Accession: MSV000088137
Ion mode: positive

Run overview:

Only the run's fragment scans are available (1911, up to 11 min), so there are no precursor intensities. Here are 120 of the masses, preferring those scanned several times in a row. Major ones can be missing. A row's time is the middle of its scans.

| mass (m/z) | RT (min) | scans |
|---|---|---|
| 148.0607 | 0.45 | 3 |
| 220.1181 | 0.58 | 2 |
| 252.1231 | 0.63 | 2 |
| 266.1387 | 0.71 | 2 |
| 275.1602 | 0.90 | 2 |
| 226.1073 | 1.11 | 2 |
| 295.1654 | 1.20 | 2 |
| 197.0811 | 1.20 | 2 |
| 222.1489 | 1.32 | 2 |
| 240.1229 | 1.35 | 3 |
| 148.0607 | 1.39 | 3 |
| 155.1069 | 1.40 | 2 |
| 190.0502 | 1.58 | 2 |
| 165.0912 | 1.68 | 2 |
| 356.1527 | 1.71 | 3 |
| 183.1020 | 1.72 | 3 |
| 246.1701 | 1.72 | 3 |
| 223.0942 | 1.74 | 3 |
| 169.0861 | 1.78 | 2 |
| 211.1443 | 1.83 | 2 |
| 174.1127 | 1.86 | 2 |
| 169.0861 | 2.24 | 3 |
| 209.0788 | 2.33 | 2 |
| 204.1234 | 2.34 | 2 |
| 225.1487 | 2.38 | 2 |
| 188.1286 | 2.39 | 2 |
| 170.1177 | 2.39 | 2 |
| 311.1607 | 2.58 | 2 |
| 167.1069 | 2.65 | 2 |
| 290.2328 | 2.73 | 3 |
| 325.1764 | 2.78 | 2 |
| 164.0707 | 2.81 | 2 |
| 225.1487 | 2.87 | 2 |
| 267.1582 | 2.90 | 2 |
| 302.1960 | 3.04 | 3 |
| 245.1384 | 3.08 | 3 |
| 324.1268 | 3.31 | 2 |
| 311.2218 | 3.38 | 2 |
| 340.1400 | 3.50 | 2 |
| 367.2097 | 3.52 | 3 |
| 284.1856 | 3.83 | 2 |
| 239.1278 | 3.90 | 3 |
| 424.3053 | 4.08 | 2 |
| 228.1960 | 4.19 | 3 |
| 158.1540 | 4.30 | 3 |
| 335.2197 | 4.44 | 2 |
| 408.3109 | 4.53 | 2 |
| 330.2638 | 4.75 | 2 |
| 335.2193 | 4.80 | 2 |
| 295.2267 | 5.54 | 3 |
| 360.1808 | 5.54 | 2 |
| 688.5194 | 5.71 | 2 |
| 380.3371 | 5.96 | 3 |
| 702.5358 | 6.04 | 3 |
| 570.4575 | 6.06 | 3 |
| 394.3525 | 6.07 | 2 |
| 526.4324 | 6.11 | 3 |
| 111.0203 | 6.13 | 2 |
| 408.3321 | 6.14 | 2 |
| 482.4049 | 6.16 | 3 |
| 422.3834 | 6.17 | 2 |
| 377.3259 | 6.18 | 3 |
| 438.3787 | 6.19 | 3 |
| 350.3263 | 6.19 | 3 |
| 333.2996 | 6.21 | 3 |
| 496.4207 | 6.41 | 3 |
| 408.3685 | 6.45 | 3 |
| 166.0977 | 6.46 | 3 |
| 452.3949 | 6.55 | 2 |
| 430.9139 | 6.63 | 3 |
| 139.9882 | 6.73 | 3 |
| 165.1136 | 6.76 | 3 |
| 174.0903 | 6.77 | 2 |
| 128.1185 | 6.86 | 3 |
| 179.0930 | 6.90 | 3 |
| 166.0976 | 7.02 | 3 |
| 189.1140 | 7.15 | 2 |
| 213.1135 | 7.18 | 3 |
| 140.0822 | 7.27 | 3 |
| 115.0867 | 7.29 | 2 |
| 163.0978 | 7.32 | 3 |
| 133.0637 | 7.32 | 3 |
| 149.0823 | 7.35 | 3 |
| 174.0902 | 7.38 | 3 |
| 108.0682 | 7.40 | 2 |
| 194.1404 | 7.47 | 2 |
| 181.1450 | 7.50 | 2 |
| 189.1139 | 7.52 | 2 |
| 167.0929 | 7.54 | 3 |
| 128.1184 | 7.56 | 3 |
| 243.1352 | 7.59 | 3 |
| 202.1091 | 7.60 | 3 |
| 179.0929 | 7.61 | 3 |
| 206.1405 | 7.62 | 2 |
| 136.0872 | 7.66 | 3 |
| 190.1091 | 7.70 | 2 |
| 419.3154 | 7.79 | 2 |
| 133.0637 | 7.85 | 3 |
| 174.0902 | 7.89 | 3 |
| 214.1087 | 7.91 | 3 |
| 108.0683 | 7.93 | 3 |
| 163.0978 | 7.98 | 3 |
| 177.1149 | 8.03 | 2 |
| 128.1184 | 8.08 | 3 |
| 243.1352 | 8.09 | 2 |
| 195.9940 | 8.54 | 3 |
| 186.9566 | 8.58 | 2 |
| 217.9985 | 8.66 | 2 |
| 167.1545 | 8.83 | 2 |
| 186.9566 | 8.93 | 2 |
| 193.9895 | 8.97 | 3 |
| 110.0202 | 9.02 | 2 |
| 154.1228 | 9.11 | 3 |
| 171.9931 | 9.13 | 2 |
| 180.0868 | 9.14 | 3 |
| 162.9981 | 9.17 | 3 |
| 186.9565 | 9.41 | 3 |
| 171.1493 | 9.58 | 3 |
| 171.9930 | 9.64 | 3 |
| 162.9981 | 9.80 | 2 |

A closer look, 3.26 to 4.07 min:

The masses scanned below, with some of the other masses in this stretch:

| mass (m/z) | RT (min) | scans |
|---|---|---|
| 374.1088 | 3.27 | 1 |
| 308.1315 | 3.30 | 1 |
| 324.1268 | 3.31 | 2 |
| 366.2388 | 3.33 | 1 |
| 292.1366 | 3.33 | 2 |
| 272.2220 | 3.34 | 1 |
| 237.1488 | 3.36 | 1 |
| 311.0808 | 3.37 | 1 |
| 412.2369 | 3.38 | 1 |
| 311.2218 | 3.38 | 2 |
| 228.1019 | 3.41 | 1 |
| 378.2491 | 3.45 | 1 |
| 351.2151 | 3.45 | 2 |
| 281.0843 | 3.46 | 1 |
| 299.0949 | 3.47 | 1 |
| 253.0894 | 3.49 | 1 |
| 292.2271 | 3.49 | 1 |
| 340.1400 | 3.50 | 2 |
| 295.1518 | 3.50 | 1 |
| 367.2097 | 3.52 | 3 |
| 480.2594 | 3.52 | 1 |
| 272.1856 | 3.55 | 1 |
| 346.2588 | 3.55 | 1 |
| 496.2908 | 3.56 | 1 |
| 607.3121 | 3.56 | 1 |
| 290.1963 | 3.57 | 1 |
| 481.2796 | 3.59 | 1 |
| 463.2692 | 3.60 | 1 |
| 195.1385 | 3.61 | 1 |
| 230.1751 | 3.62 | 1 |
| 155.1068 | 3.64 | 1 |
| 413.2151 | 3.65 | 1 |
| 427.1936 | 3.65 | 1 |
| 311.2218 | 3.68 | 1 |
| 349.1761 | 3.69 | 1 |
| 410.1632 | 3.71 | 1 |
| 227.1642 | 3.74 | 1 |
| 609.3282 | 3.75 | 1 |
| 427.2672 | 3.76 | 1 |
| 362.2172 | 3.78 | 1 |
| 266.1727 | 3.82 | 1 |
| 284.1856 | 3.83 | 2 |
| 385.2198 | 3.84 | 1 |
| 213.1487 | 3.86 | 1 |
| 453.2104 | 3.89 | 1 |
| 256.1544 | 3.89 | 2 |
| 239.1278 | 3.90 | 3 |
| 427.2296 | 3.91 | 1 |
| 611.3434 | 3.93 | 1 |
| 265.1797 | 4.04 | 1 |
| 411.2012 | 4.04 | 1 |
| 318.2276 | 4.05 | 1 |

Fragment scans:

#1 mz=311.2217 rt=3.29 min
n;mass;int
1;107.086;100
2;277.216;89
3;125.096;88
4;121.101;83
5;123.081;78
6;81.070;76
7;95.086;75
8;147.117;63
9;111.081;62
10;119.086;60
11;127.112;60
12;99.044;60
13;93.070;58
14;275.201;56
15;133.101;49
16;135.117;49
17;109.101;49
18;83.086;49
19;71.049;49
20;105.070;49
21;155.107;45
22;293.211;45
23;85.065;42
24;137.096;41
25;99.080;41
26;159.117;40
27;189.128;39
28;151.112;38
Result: Likely formula C18H30O4 ([M+H]+, ion C18H31O4+). Confidence 0.80.
Peak assignments:
  71.049 C4H7O+
  81.070 C6H9+
  83.086 C6H11+
  85.065 C5H9O+
  93.070 C7H9+
  95.086 C7H11+
  99.044 C5H7O2+
  99.080 C6H11O+
  105.070 C8H9+
  107.086 C8H11+
  109.101 C8H13+
  111.081 C7H11O+
  119.086 C9H11+ loss of C9H20O4
  121.101 C9H13+ loss of C9H18O4
  123.081 C8H11O+ loss of C10H20O3
  125.096 C8H13O+ loss of C10H18O3
  127.112 C8H15O+ loss of C10H16O3
  133.101 C10H13+ loss of C8H18O4
  135.117 C10H15+ loss of C8H16O4
  137.096 C9H13O+ loss of C9H18O3
  147.117 C11H15+ loss of C7H16O4
  151.112 C10H15O+ loss of C8H16O3
  155.107 C9H15O2+ loss of C9H16O2
  159.117 C12H15+
  275.201 C18H27O2+ loss of 2 H2O
  293.211 C18H29O3+ loss of H2O

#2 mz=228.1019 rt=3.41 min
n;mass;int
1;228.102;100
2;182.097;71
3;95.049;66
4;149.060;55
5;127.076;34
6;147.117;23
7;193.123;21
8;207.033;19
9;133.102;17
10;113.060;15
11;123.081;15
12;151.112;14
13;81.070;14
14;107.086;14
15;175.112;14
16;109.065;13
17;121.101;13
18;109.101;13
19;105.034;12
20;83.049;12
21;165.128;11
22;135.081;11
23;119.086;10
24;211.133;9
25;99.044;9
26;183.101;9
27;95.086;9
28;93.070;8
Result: Likely formula C14H13NO2 ([M+H]+, ion C14H14NO2+). Confidence 0.84.
Peak assignments:
  81.070 C6H9+ loss of C8H5NO2
  83.049 C5H7O+ loss of C9H7NO
  93.070 C7H9+ loss of C7H5NO2
  95.049 C6H7O+ loss of C8H7NO
  99.044 C5H7O2+ loss of C9H7N
  105.034 C7H5O+ loss of C7H9NO
  107.086 C8H11+ loss of C6H3NO2
  109.065 C7H9O+ loss of C7H5NO
  113.060 C6H9O2+ loss of C8H5N
  119.086 C9H11+ loss of C5H3NO2
  123.081 C8H11O+ loss of C6H3NO
  135.081 C9H11O+ loss of C5H3NO
  149.060 C9H9O2+ loss of C5H5N
  182.097 C13H12N+ loss of CH2O2
  228.102 C14H14NO2+ precursor

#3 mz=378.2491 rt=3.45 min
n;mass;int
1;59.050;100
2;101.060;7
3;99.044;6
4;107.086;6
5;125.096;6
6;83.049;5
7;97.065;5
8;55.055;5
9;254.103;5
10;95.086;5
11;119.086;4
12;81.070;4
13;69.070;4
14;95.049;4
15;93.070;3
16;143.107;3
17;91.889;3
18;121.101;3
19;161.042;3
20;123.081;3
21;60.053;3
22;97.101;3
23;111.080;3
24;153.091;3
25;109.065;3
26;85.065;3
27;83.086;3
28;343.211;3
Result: Likely formula C18H32O7 ([M+NH4]+, ion C18H36NO7+). Confidence 0.96.
Peak assignments:
  55.055 C4H7+
  59.050 C3H7O+
  81.070 C6H9+
  83.049 C5H7O+
  95.086 C7H11+
  97.065 C6H9O+
  99.044 C5H7O2+
  101.060 C5H9O2+
  107.086 C8H11+
  119.086 C9H11+
  125.096 C8H13O+

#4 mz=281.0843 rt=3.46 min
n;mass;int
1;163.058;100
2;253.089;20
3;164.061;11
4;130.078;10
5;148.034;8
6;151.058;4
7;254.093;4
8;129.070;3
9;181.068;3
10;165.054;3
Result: Ion formula probably C14H17O4S+. This ion alone may not settle the call. Confidence 0.80.
Peak assignments:
  130.078 C10H10+•
  163.058 C10H11S+ loss of C4H6O4
  253.089 C13H17O3S+ loss of CO

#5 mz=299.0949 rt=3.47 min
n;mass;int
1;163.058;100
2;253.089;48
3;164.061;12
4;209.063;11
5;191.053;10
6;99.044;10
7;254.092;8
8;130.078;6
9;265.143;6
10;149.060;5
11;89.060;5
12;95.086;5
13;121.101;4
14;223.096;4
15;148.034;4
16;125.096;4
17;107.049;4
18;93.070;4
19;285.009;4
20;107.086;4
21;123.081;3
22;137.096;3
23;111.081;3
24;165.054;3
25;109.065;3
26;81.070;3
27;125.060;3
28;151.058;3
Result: Ion formula probably C14H19O5S+. Confidence 0.83.
Peak assignments:
  89.060 C4H9O2+
  95.086 C7H11+
  99.044 C5H7O2+
  121.101 C9H13+ loss of C5H6O5S
  149.060 C9H9O2+ loss of C5H10O3S
  163.058 C10H11S+ loss of C4H8O5
  191.053 C11H11OS+ loss of C3H8O4
  209.063 C11H13O2S+ loss of C3H6O3
  223.096 C12H15O4+ loss of C2H4OS
  253.089 C13H17O3S+ loss of CH2O2

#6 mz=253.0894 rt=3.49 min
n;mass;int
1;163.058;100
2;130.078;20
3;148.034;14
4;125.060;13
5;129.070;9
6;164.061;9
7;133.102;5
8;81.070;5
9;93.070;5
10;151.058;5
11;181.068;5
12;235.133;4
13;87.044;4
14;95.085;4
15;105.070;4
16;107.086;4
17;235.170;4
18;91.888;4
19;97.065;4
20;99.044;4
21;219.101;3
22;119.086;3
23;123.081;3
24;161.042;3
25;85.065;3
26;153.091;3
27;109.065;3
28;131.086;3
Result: Ion formula probably C13H17O3S+. Confidence 0.59.
Peak assignments:
  81.070 C6H9+ loss of C7H8O3S
  87.044 C4H7O2+ loss of C9H10OS
  93.070 C7H9+ loss of C6H8O3S
  95.085 C7H11+ loss of C6H6O3S
  105.070 C8H9+ loss of C5H8O3S
  107.086 C8H11+ loss of C5H6O3S
  125.060 C7H9O2+ loss of C6H8OS
  129.070 C10H9+ loss of C3H8O3S
  130.078 C10H10+•
  133.102 C10H13+ loss of C3H4O3S
  148.034 C9H8S+•
  151.058 C9H11S+ loss of C4H6O3
  163.058 C10H11S+ loss of C3H6O3
  181.068 C10H13OS+ loss of C3H4O2

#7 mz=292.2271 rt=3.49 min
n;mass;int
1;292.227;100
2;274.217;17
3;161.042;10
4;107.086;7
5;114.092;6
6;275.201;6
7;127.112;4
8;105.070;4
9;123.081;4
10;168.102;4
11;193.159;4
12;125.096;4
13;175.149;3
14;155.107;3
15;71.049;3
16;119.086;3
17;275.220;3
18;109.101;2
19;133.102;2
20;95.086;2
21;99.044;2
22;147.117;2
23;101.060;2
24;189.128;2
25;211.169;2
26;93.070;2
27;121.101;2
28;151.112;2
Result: Likely formula C18H29NO2 ([M+H]+, ion C18H30NO2+). Confidence 0.83.
Peak assignments:
  71.049 C4H7O+
  93.070 C7H9+ loss of C11H21NO2
  95.086 C7H11+ loss of C11H19NO2
  99.044 C5H7O2+ loss of C13H23N
  101.060 C5H9O2+ loss of C13H21N
  105.070 C8H9+ loss of C10H21NO2
  107.086 C8H11+ loss of C10H19NO2
  109.101 C8H13+ loss of C10H17NO2
  114.092 C6H12NO+ loss of C12H18O
  119.086 C9H11+ loss of C9H19NO2
  121.101 C9H13+ loss of C9H17NO2
  123.081 C8H11O+ loss of C10H19NO
  125.096 C8H13O+ loss of C10H17NO
  127.112 C8H15O+ loss of C10H15NO
  133.102 C10H13+ loss of C8H17NO2
  147.117 C11H15+ loss of C7H15NO2
  151.112 C10H15O+ loss of C8H15NO
  155.107 C9H15O2+ loss of C9H15N
  168.102 C9H14NO2+ loss of C9H16
  175.149 C13H19+ loss of C5H11NO2
  189.128 C13H17O+ loss of C5H13NO
  193.159 C13H21O+ loss of C5H9NO
  211.169 C13H23O2+ loss of C5H7N
  274.217 C18H28NO+ loss of H2O
  275.201 C18H27O2+ loss of NH3
  292.227 C18H30NO2+ precursor

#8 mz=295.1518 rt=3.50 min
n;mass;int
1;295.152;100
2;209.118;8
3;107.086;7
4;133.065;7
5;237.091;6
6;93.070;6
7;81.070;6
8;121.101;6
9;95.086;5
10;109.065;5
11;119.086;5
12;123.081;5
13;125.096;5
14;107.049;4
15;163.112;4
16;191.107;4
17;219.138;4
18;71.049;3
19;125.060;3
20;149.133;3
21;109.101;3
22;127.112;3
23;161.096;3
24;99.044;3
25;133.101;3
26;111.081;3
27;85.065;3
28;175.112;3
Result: Composition C14H24NaO5+; not identified further. This ion alone may not settle the call. Confidence 0.96.
Peak assignments:
  71.049 C4H7O+
  81.070 C6H9+
  85.065 C5H9O+
  93.070 C7H9+
  95.086 C7H11+
  99.044 C5H7O2+ loss of C9H17NaO3
  107.049 C7H7O+
  107.086 C8H11+ loss of C6H13NaO5
  109.065 C7H9O+ loss of C7H15NaO4
  109.101 C8H13+ loss of C6H11NaO5
  111.081 C7H11O+ loss of C7H13NaO4
  119.086 C9H11+
  121.101 C9H13+ loss of C5H11NaO5
  123.081 C8H11O+ loss of C6H13NaO4
  125.060 C7H9O2+ loss of C7H15NaO3
  125.096 C8H13O+ loss of C6H11NaO4
  127.112 C8H15O+ loss of C6H9NaO4
  133.065 C9H9O+
  133.101 C10H13+
  149.133 C11H17+ loss of C3H7NaO5
  161.096 C11H13O+
  163.112 C11H15O+
  175.112 C12H15O+
  191.107 C12H15O2+
  209.118 C12H17O3+
  219.138 C14H19O2+
  295.152 C14H24NaO5+ precursor

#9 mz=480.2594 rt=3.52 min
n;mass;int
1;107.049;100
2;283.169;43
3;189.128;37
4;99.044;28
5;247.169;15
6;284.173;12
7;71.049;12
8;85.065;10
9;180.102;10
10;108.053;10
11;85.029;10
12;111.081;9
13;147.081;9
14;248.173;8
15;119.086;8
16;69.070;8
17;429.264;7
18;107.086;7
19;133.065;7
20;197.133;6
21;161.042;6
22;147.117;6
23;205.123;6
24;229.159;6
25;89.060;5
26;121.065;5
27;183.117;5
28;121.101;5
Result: [M+NH4]+ of C25H34O8; probably OCC1OC(OC(CCCCc2ccc(O)cc2)CCc2ccc(O)cc2)C(O)C(O)C1O or a near isomer. Confidence 0.71.
Peak assignments:
  69.070 C5H9+
  71.049 C4H7O+
  85.029 C4H5O2+
  85.065 C5H9O+
  89.060 C4H9O2+
  99.044 C5H7O2+
  107.049 C7H7O+
  107.086 C8H11+
  111.081 C7H11O+
  119.086 C9H11+
  121.065 C8H9O+
  121.101 C9H13+
  133.065 C9H9O+
  147.081 C10H11O+
  147.117 C11H15+
  180.102 C10H14NO2+
  183.117 C14H15+
  189.128 C13H17O+
  197.133 C15H17+
  205.123 C13H17O2+
  229.159 C16H21O+
  247.169 C16H23O2+
  283.169 C19H23O2+ loss of C6H15NO6

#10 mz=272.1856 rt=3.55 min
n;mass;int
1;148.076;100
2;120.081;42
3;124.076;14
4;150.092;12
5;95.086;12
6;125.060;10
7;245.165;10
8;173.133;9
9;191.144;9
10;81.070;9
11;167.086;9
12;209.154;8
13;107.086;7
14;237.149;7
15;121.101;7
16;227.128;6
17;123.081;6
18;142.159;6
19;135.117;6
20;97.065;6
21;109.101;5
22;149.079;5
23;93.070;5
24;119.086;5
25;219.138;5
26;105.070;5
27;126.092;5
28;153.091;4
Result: Composition C14H26NO4+; not identified further. Confidence 0.96.
Peak assignments:
  81.070 C6H9+ loss of C8H17NO4
  93.070 C7H9+ loss of C7H17NO4
  95.086 C7H11+ loss of C7H15NO4
  97.065 C6H9O+ loss of C8H17NO3
  105.070 C8H9+
  107.086 C8H11+ loss of C6H15NO4
  109.101 C8H13+ loss of C6H13NO4
  119.086 C9H11+
  121.101 C9H13+ loss of C5H13NO4
  123.081 C8H11O+ loss of C6H15NO3
  125.060 C7H9O2+ loss of C7H17NO2
  135.117 C10H15+ loss of C4H11NO4
  153.091 C9H13O2+ loss of C5H13NO2
  173.133 C13H17+
  191.144 C13H19O+
  209.154 C13H21O2+ loss of CH5NO2
  219.138 C14H19O2+ loss of 2 H2O + NH3
  227.128 C12H19O4+ loss of C2H7N
  237.149 C14H21O3+ loss of H2O + NH3

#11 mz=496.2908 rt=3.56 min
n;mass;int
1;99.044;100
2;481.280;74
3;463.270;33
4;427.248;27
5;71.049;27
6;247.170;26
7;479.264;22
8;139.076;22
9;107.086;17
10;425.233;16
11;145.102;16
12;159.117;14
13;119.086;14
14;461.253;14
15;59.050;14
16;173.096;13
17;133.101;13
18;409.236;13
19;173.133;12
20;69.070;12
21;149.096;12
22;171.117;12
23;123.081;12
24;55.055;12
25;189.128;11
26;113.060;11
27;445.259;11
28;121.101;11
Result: Ion formula probably C26H42NO8+. Confidence 0.83.
Peak assignments:
  55.055 C4H7+
  59.050 C3H7O+
  69.070 C5H9+
  71.049 C4H7O+
  99.044 C5H7O2+
  107.086 C8H11+
  113.060 C6H9O2+
  119.086 C9H11+
  121.101 C9H13+
  123.081 C8H11O+
  133.101 C10H13+
  139.076 C8H11O2+
  145.102 C11H13+
  149.096 C10H13O+
  159.117 C12H15+
  171.117 C13H15+
  173.096 C12H13O+
  173.133 C13H17+
  189.128 C13H17O+
  247.170 C16H23O2+
  425.233 C26H33O5+
  461.253 C26H37O7+ loss of H2O + NH3
  479.264 C26H39O8+ loss of NH3

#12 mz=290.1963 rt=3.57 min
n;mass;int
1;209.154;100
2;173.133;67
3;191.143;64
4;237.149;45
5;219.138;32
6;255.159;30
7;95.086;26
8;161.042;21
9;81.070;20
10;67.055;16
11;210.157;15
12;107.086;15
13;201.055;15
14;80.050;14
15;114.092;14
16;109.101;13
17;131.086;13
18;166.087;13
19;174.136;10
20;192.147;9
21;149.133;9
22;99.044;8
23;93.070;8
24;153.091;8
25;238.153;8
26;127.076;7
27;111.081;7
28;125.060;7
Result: Likely formula C14H24O5 ([M+NH4]+, ion C14H28NO5+). Confidence 0.96.
Peak assignments:
  67.055 C5H7+
  81.070 C6H9+
  93.070 C7H9+
  95.086 C7H11+ loss of C7H17NO5
  99.044 C5H7O2+ loss of C9H21NO3
  107.086 C8H11+
  109.101 C8H13+ loss of C6H15NO5
  111.081 C7H11O+ loss of C7H17NO4
  125.060 C7H9O2+
  127.076 C7H11O2+ loss of C7H17NO3
  131.086 C10H11+
  149.133 C11H17+
  153.091 C9H13O2+
  173.133 C13H17+
  191.143 C13H19O+
  209.154 C13H21O2+
  219.138 C14H19O2+
  237.149 C14H21O3+ loss of 2 H2O + NH3
  255.159 C14H23O4+ loss of H2O + NH3

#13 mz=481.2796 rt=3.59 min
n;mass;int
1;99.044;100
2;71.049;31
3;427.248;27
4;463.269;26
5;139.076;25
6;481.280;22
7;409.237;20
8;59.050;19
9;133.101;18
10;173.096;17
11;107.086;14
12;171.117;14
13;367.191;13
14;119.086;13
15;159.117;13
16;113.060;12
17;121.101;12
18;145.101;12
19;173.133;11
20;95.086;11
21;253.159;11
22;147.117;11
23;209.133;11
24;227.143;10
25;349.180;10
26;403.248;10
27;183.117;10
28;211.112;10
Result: Ion formula probably C26H41O8+. Confidence 0.84.
Peak assignments:
  59.050 C3H7O+
  71.049 C4H7O+
  95.086 C7H11+
  99.044 C5H7O2+
  107.086 C8H11+
  113.060 C6H9O2+
  119.086 C9H11+
  121.101 C9H13+
  133.101 C10H13+
  139.076 C8H11O2+
  145.101 C11H13+
  147.117 C11H15+
  159.117 C12H15+
  171.117 C13H15+
  173.096 C12H13O+
  173.133 C13H17+
  183.117 C14H15+
  209.133 C16H17+
  211.112 C15H15O+
  227.143 C16H19O+
  253.159 C18H21O+
  349.180 C23H25O3+
  367.191 C23H27O4+
  403.248 C24H35O5+ loss of C2H6O3
  409.237 C26H33O4+
  427.248 C26H35O5+ loss of 3 H2O
  463.269 C26H39O7+ loss of H2O
  481.280 C26H41O8+ precursor

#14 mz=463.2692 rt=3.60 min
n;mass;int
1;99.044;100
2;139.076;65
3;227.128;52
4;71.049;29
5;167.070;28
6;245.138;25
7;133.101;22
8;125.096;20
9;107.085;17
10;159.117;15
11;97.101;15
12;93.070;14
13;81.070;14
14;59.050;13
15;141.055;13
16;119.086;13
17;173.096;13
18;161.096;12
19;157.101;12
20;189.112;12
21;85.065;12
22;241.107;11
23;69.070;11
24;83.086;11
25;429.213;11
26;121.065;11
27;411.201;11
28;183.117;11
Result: Composition C26H39O7+; not identified further. Confidence 0.94.
Peak assignments:
  59.050 C3H7O+
  69.070 C5H9+
  71.049 C4H7O+
  81.070 C6H9+
  83.086 C6H11+
  85.065 C5H9O+
  93.070 C7H9+
  97.101 C7H13+
  99.044 C5H7O2+
  107.085 C8H11+
  119.086 C9H11+
  121.065 C8H9O+
  125.096 C8H13O+
  133.101 C10H13+
  139.076 C8H11O2+
  141.055 C7H9O3+
  157.101 C12H13+
  159.117 C12H15+
  161.096 C11H13O+
  167.070 C9H11O3+
  173.096 C12H13O+
  183.117 C14H15+
  189.112 C9H17O4+
  227.128 C12H19O4+
  241.107 C12H17O5+
  245.138 C12H21O5+

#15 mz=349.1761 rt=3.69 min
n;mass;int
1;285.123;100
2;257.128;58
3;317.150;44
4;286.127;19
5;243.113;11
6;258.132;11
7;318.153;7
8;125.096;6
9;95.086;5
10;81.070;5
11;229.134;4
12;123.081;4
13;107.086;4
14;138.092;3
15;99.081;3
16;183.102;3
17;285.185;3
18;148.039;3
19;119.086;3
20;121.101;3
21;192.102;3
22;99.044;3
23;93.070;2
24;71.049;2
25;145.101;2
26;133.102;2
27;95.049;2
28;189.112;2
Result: Likely formula C18H24N2O5 ([M+H]+, ion C18H25N2O5+). Confidence 0.91.
Peak assignments:
  81.070 C6H9+
  95.086 C7H11+
  123.081 C8H11O+
  125.096 C8H13O+
  229.134 C14H17N2O+ loss of C4H8O4
  243.113 C14H15N2O2+ loss of C4H10O3
  257.128 C15H17N2O2+ loss of C3H8O3
  285.123 C16H17N2O3+
  317.150 C17H21N2O4+ loss of CH4O

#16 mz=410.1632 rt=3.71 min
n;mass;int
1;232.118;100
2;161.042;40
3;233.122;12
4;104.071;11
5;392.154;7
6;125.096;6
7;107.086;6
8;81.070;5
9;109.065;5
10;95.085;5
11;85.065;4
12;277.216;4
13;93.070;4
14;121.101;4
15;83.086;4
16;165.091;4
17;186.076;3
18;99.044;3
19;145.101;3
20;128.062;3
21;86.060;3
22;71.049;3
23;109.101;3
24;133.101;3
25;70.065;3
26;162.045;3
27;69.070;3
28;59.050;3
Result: Likely formula C20H27NO6S ([M+H]+, ion C20H28NO6S+). This scan alone may not settle the call. Confidence 0.74.
Peak assignments:
  81.070 C6H9+
  85.065 C5H9O+
  93.070 C7H9+
  95.085 C7H11+
  104.071 C4H10NO2+
  107.086 C8H11+
  109.065 C7H9O+
  125.096 C8H13O+
  161.042 C10H9S+
  232.118 C10H18NO5+ loss of C10H10OS
  392.154 C20H26NO5S+ loss of H2O

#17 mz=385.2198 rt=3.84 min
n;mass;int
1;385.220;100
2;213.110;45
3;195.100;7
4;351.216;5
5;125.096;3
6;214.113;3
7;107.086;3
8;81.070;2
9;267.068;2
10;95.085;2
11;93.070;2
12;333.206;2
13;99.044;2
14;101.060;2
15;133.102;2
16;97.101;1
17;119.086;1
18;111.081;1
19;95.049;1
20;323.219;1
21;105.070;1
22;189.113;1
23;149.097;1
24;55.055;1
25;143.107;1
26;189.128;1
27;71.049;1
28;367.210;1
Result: Likely formula C18H34O7 ([M+Na]+, ion C18H34NaO7+). Confidence 0.99.
Peak assignments:
  81.070 C6H9+
  95.085 C7H11+
  107.086 C8H11+
  125.096 C8H13O+
  195.100 C9H16NaO3+ loss of C9H18O4
  213.110 C9H18NaO4+ loss of C9H16O3
  385.220 C18H34NaO7+ precursor

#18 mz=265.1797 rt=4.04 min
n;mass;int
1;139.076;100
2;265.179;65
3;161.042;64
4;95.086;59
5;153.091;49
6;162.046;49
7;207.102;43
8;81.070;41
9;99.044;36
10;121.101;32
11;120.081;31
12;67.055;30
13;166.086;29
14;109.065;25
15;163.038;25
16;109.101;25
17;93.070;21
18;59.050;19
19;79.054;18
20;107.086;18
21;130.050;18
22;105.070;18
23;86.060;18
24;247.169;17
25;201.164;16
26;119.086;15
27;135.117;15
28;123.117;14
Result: Mass differences fit H2O to 247.169, CH2O2 + H2O to 201.164. Low-mass fragments fit 139.076 C8H11O2+, 135.117 C10H15+, 123.117 C9H15+, 121.101 C9H13+, 119.086 C9H11+, 109.101 C8H13+, 109.065 C7H9O+, 107.086 C8H11+, 105.070 C8H9+, 99.044 C5H7O2+, 95.086 C7H11+, 93.070 C7H9+, 86.060 C4H8NO+, 81.070 C6H9+, 79.054 C6H7+, 67.055 C5H7+, 59.050 C3H7O+.

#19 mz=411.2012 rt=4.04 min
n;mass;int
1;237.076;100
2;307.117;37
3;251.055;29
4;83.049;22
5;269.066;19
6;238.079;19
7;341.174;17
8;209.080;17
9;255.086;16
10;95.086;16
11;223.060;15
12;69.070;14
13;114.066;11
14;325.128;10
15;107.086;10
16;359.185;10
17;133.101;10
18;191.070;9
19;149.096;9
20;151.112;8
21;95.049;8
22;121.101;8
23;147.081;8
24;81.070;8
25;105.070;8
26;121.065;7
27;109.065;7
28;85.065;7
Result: Ion formula probably C21H31O8+. Confidence 0.65.
Peak assignments:
  69.070 C5H9+
  81.070 C6H9+
  83.049 C5H7O+
  85.065 C5H9O+
  95.049 C6H7O+
  95.086 C7H11+
  105.070 C8H9+
  107.086 C8H11+
  109.065 C7H9O+
  121.065 C8H9O+
  121.101 C9H13+
  133.101 C10H13+
  147.081 C10H11O+
  149.096 C10H13O+
  151.112 C10H15O+
  191.070 C11H11O3+
  209.080 C11H13O4+
  223.060 C11H11O5+ loss of C10H20O3
  237.076 C12H13O5+ loss of C9H18O3
  251.055 C12H11O6+ loss of C9H20O2
  255.086 C12H15O6+ loss of C9H16O2
  269.066 C12H13O7+ loss of C9H18O
  307.117 C16H19O6+ loss of C5H12O2
  325.128 C16H21O7+ loss of C5H10O

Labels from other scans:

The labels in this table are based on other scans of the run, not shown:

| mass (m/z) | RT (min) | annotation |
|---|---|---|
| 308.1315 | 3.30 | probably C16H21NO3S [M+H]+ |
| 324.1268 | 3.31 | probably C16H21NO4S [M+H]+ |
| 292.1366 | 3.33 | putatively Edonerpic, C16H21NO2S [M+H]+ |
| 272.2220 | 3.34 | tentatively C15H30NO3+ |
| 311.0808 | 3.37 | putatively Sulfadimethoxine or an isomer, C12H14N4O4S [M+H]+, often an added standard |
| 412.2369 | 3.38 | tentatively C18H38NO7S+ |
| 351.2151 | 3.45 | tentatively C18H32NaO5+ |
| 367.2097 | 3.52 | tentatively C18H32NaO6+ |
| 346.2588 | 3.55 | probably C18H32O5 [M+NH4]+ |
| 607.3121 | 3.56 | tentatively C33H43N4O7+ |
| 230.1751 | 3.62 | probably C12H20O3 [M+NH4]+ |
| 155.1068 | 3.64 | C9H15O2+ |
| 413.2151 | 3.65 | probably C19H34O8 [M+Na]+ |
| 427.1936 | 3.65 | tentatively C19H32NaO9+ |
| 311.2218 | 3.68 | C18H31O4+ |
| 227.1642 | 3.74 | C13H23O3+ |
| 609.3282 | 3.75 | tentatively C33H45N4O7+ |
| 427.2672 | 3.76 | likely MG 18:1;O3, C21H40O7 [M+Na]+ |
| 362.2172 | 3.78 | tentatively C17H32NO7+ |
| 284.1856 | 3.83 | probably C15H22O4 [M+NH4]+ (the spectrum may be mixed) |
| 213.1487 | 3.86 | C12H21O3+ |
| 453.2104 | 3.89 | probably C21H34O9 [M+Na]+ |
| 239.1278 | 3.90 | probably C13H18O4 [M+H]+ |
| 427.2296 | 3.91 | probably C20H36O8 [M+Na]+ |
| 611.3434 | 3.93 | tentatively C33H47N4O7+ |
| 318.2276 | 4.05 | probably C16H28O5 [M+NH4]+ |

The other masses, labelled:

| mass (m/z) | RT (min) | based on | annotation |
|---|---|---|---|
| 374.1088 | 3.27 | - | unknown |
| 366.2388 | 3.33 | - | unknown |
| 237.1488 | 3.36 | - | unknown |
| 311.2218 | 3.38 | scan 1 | probably C18H30O4 [M+H]+ |
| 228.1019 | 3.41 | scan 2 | probably C14H13NO2 [M+H]+ |
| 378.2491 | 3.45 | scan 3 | probably C18H32O7 [M+NH4]+ |
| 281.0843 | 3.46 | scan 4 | tentatively C14H17O4S+ |
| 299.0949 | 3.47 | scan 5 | tentatively C14H19O5S+ |
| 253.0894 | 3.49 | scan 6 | tentatively C13H17O3S+ |
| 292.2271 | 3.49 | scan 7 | probably C18H29NO2 [M+H]+ |
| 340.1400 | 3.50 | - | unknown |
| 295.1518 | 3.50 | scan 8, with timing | probably [M+Na]+ of the molecule that gives 290.1963 (C14H24O5) |
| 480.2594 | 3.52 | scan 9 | likely OCC1OC(OC(CCCCc2ccc(O)cc2)CCc2ccc(O)cc2)C(O)C(O)C1O or an isomer, C25H34O8 [M+NH4]+ |
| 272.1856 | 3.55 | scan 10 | C14H26NO4+ |
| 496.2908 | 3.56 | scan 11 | tentatively C26H42NO8+ |
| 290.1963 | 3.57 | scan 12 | probably C14H24O5 [M+NH4]+ |
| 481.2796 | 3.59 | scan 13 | tentatively C26H41O8+ |
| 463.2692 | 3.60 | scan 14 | C26H39O7+ |
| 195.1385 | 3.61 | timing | probably [M+H-H2O]+ of the molecule that gives 230.1751 (C12H20O3) |
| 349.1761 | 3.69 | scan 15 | probably C18H24N2O5 [M+H]+ |
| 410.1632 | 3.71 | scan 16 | probably C20H27NO6S [M+H]+ |
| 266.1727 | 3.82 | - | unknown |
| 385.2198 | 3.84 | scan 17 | probably C18H34O7 [M+Na]+ |
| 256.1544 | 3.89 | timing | probably [M+NH4]+ of the molecule that gives 239.1278 (C13H18O4) |
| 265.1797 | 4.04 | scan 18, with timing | probably [M+H-2H2O]+ of the molecule that gives 318.2276 (C16H28O5) |
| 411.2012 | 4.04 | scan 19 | tentatively C21H31O8+ |

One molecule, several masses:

- At 3.57 min, 2 masses probably come from one molecule, C14H24O5: 290.1963 [M+NH4]+ and 295.1518 [M+Na]+.
- At 3.62 min, 2 masses probably come from one molecule, C12H20O3: 230.1751 [M+NH4]+ and 195.1385 [M+H-H2O]+.
- At 3.90 min, 2 masses probably come from one molecule, C13H18O4: 239.1278 [M+H]+ and 256.1544 [M+NH4]+.
- At 4.05 min, 2 masses probably come from one molecule, C16H28O5: 318.2276 [M+NH4]+ and 265.1797 [M+H-2H2O]+.